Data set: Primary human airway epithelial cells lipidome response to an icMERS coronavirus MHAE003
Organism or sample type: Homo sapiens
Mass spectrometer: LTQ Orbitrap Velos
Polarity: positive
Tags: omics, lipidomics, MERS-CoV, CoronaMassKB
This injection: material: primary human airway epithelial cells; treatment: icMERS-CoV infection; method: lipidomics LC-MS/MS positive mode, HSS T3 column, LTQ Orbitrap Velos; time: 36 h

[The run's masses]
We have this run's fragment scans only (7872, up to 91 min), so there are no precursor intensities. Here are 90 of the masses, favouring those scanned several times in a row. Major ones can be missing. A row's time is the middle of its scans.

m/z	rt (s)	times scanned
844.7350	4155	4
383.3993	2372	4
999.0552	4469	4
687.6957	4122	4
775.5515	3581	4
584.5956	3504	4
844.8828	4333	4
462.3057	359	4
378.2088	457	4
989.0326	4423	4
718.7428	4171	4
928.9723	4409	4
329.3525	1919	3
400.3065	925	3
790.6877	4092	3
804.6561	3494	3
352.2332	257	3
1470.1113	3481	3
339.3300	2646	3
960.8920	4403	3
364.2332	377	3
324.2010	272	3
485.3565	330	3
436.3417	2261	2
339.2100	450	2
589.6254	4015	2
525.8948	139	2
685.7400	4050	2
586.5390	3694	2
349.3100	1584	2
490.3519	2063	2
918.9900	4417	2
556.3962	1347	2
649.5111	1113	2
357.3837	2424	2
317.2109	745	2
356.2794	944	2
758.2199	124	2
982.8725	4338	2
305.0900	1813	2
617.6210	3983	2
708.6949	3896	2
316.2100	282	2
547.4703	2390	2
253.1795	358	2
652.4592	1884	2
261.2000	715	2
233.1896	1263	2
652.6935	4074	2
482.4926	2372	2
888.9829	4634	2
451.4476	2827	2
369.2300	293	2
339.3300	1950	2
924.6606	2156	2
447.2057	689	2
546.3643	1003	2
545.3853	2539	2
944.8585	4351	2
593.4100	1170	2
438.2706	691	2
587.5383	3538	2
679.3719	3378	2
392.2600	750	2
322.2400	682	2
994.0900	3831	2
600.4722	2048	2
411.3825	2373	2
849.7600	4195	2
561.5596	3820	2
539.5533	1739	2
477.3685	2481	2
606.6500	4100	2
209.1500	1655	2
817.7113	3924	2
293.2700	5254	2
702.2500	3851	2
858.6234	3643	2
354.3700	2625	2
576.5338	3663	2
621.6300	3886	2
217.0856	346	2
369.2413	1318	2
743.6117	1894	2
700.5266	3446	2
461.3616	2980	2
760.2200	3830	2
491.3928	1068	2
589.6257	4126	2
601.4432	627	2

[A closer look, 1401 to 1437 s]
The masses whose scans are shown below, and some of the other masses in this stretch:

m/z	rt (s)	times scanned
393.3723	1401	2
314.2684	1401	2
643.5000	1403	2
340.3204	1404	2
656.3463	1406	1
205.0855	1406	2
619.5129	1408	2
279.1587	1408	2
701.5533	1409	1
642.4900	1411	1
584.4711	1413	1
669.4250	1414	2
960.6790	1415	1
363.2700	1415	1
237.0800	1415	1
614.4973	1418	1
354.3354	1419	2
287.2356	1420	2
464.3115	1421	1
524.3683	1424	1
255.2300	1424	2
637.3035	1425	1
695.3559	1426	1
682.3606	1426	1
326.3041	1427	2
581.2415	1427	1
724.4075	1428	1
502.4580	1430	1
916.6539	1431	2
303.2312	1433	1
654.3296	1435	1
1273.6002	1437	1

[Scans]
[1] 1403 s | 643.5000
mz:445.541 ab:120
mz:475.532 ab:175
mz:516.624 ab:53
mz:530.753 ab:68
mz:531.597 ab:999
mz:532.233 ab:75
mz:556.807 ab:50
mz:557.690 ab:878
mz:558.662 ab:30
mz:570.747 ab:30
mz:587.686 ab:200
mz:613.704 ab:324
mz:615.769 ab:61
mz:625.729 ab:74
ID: Likely inorganic or metal-containing ion. This scan alone may not settle the call.

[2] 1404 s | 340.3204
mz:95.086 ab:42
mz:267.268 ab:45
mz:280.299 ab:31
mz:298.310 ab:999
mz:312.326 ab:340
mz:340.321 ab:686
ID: Composition C21H42NO2+; not identified further.
Peak assignments:
95.086 = C7H11+
267.268 = C18H35O+ (loss of C3H7NO)
298.310 = C19H40NO+ (loss of C2H2O)
312.326 = C20H42NO+ (loss of CO)
340.321 = C21H42NO2+ (precursor)
Chance of each structure for C21H41NO2 [M+H]+:
N-acetyl-N-methyloctadecanamide, CCCCCCCCCCCCCCCCCC(=O)N(C)C(C)=O 0.10
other 0.90

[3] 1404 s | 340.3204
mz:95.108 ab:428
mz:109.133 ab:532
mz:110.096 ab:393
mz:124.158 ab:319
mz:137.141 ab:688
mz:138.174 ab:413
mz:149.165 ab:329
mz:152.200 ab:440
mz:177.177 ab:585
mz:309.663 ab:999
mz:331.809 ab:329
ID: Composition C21H42NO2+; not identified further. This scan alone may not settle the call. Some main peaks are unassigned, so the spectrum may be mixed.

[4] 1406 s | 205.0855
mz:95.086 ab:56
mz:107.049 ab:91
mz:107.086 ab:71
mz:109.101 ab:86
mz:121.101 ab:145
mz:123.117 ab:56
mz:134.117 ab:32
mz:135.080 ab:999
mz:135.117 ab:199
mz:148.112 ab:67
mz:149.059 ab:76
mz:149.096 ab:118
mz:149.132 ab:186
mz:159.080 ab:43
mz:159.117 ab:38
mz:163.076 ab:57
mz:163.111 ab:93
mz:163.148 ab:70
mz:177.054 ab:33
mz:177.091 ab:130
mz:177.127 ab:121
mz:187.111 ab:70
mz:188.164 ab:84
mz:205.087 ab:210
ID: Composition C12H13O3+; not identified further.
Peak assignments:
107.049 = C7H7O+ (loss of C5H6O2)
107.086 = C8H11+ (loss of C4H2O3)
121.101 = C9H13+ (loss of C3O3)
135.080 = C9H11O+ (loss of C3H2O2)
149.059 = C9H9O2+ (loss of C3H4O)
149.096 = C10H13O+ (loss of C2O2)
159.080 = C11H11O+ (loss of CH2O2)
163.076 = C10H11O2+ (loss of C2H2O)
177.091 = C11H13O2+ (loss of CO)
205.087 = C12H13O3+ (precursor)

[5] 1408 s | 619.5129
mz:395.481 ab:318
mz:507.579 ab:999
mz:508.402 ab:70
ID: Likely inorganic or metal-containing ion. This scan alone may not settle the call.

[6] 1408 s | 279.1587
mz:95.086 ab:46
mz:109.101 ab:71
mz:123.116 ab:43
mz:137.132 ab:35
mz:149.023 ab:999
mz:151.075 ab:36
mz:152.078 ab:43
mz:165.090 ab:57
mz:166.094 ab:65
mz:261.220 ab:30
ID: Likely formula C16H22O4 ([M+H]+, ion C16H23O4+). Likely class: Benzene and substituted derivatives.
Peak assignments:
95.086 = C7H11+
109.101 = C8H13+
123.116 = C9H15+
149.023 = C8H5O3+
165.090 = C10H13O2+
Chance of each structure for C16H22O4 [M+H]+:
Dibutyl phthalate, CCCCOC(=O)c1ccccc1C(=O)OCCCC 0.07
Octyl hydrogen phthalate, CCCCCCCCOC(=O)c1ccccc1C(=O)O 0.04
Diisobutyl phthalate, CC(C)COC(=O)c1ccccc1C(=O)OCC(C)C 0.03
other 0.86

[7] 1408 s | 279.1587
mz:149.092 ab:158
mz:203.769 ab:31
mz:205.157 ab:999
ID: Tentative composition C16H23O4+.
Peak assignments:
205.157 = C14H21O+ (loss of C2H2O3)

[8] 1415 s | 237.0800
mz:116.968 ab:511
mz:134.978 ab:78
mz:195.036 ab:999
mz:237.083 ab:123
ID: Likely inorganic or metal-containing ion.

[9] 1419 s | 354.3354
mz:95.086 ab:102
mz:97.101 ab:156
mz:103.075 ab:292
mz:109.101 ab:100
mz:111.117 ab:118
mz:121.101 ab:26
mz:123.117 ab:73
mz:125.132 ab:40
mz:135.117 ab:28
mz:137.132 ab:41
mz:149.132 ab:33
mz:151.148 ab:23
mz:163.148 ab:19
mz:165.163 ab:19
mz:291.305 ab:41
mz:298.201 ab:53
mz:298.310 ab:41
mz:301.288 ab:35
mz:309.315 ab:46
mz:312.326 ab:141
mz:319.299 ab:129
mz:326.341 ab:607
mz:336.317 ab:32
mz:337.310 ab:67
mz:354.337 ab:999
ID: Likely formula C22H43NO2 ([M+H]+, ion C22H44NO2+).
Peak assignments:
95.086 = C7H11+
97.101 = C7H13+
103.075 = C5H11O2+
109.101 = C8H13+
111.117 = C8H15+
121.101 = C9H13+
123.117 = C9H15+
125.132 = C9H17+
135.117 = C10H15+
137.132 = C10H17+
149.132 = C11H17+
291.305 = C21H39+ (loss of CH5NO2)
298.310 = C19H40NO+ (loss of C3H4O)
301.288 = C22H37+ (loss of 2 H2O + NH3)
309.315 = C21H41O+ (loss of CH3NO)
312.326 = C20H42NO+ (loss of C2H2O)
319.299 = C22H39O+ (loss of H2O + NH3)
326.341 = C21H44NO+ (loss of CO)
337.310 = C22H41O2+ (loss of NH3)
354.337 = C22H44NO2+ (precursor)

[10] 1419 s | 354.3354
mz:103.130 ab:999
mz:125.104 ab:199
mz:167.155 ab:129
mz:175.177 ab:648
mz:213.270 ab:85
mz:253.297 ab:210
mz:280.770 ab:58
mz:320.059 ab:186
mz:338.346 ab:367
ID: Tentative composition C22H44NO2+. Some main peaks are unassigned, so the spectrum may be mixed.

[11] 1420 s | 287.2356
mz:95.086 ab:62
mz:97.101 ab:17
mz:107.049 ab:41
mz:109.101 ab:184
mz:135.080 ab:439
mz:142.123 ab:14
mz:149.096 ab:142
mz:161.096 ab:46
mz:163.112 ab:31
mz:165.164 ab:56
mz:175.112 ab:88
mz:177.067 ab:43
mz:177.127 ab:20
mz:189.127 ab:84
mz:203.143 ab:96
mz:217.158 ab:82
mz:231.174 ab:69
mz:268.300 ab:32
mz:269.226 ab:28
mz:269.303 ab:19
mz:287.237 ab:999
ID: Likely formula C20H30O ([M+H]+, ion C20H31O+).
Peak assignments:
95.086 = C7H11+
107.049 = C7H7O+
109.101 = C8H13+
135.080 = C9H11O+
149.096 = C10H13O+
161.096 = C11H13O+
163.112 = C11H15O+
165.164 = C12H21+
175.112 = C12H15O+
177.127 = C12H17O+
189.127 = C13H17O+ (loss of C7H14)
203.143 = C14H19O+ (loss of C6H12)
217.158 = C15H21O+ (loss of C5H10)
231.174 = C16H23O+ (loss of C4H8)
269.226 = C20H29+ (loss of H2O)
287.237 = C20H31O+ (precursor)

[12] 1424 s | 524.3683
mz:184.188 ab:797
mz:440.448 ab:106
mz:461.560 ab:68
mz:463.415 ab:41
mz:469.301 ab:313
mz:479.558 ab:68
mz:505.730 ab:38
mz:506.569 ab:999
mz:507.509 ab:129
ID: Tentative composition C26H55NO7P+. Some main peaks are unassigned, so the spectrum may be mixed.

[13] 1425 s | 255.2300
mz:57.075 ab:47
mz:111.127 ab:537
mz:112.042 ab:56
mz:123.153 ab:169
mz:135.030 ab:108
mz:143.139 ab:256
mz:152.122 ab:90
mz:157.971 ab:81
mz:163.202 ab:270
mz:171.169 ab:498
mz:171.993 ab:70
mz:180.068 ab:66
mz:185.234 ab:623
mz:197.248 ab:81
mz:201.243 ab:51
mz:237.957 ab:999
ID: Tentative composition C16H31O2+. This scan alone may not settle the call. Some main peaks are unassigned, so the spectrum may be mixed.

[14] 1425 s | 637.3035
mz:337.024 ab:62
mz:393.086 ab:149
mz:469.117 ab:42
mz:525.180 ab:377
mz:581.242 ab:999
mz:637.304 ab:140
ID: Tentative composition C33H51O8P2+. This ion alone may not settle the call.
Peak assignments:
393.086 = C15H23O8P2+
469.117 = C21H27O8P2+
525.180 = C25H35O8P2+
581.242 = C29H43O8P2+ (loss of C4H8)
637.304 = C33H51O8P2+ (precursor)

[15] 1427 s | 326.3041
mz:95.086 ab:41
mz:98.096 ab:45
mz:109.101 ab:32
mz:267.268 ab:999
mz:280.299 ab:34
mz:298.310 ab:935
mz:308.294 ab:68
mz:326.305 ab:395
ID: Likely formula C20H39NO2 ([M+H]+, ion C20H40NO2+).
Peak assignments:
95.086 = C7H11+
98.096 = C6H12N+
267.268 = C18H35O+ (loss of C2H5NO)
298.310 = C19H40NO+ (loss of CO)
308.294 = C20H38NO+ (loss of H2O)
326.305 = C20H40NO2+ (precursor)
Chance of each structure for C20H39NO2 [M+H]+:
N-(2-oxoethyl)octadecanamide, CCCCCCCCCCCCCCCCCC(=O)NCC=O 0.13
other 0.87

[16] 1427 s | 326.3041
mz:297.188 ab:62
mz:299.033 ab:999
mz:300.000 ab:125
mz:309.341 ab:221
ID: Composition C20H40NO2+; not identified further. Some main peaks are unassigned, so the spectrum may be mixed.

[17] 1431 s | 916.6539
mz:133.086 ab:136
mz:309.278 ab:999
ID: Likely CCCCCCCCC=CCCCCCCCC(=O)OCCOCCOCCOCCOCCOCCOCCOCCOCCOCCOCCOCCOCCOCCO or a close isomer (C46H90O16, [M+NH4]+). This scan alone may not settle the call.
Peak assignments:
133.086 = C6H13O3+
309.278 = C20H37O2+

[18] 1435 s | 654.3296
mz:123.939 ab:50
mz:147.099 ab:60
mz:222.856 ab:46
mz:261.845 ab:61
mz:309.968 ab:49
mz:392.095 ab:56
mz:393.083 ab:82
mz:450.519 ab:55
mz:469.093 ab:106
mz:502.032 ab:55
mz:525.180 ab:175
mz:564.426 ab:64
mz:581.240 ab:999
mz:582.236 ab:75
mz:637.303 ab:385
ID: Tentative composition C33H54NO8P2+.
Peak assignments:
309.968 = C11H6NO6P2+
525.180 = C25H35O8P2+
581.240 = C29H43O8P2+ (loss of C4H11N)
582.236 = C28H42NO8P2+ (loss of C5H12)
637.303 = C33H51O8P2+ (loss of NH3)
Chance of each structure for C33H50O8P2 [M+NH4]+:
CC(C)(C)c1ccc(OP2(=O)OCC3(CO2)COP(=O)(Oc2ccc(C(C)(C)C)cc2C(C)(C)C)OC3)c(C(C)(C)C)c1 0.33
other 0.67

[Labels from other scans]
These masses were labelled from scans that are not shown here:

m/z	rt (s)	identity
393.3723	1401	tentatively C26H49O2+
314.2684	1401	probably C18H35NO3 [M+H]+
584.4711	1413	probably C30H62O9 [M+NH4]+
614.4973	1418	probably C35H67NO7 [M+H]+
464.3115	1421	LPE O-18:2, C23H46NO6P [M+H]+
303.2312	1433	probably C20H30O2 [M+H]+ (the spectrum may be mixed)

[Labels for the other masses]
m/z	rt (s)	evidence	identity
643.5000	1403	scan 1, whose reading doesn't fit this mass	not assigned
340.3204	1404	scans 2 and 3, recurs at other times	C21H42NO2+ (perhaps background, or a peak's tail)
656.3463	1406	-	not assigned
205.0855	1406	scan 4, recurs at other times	C12H13O3+ (perhaps background, or a peak's tail)
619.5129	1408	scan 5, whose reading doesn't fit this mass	not assigned
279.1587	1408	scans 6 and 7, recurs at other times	probably C16H22O4 [M+H]+ (perhaps background, or a peak's tail)
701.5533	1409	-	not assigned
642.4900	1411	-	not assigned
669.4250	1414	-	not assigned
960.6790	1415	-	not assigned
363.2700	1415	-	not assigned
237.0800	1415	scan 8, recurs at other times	probably an inorganic or metal-containing ion (perhaps background, or a peak's tail)
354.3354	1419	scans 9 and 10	probably C22H43NO2 [M+H]+
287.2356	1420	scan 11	probably C20H30O [M+H]+
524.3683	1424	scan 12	tentatively C26H55NO7P+ (the spectrum may be mixed)
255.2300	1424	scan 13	tentatively C16H31O2+ (the spectrum may be mixed)
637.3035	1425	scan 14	tentatively C33H51O8P2+
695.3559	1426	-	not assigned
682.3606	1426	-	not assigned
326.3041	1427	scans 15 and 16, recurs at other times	probably C20H39NO2 [M+H]+ (perhaps background, or a peak's tail)
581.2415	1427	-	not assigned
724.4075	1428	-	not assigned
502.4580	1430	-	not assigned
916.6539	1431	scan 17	likely CCCCCCCCC=CCCCCCCCC(=O)OCCOCCOCCOCCOCCOCCOCCOCCOCCOCCOCCOCCOCCOCCO or an isomer, C46H90O16 [M+NH4]+, usually a lab contaminant
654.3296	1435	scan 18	tentatively C33H54NO8P2+
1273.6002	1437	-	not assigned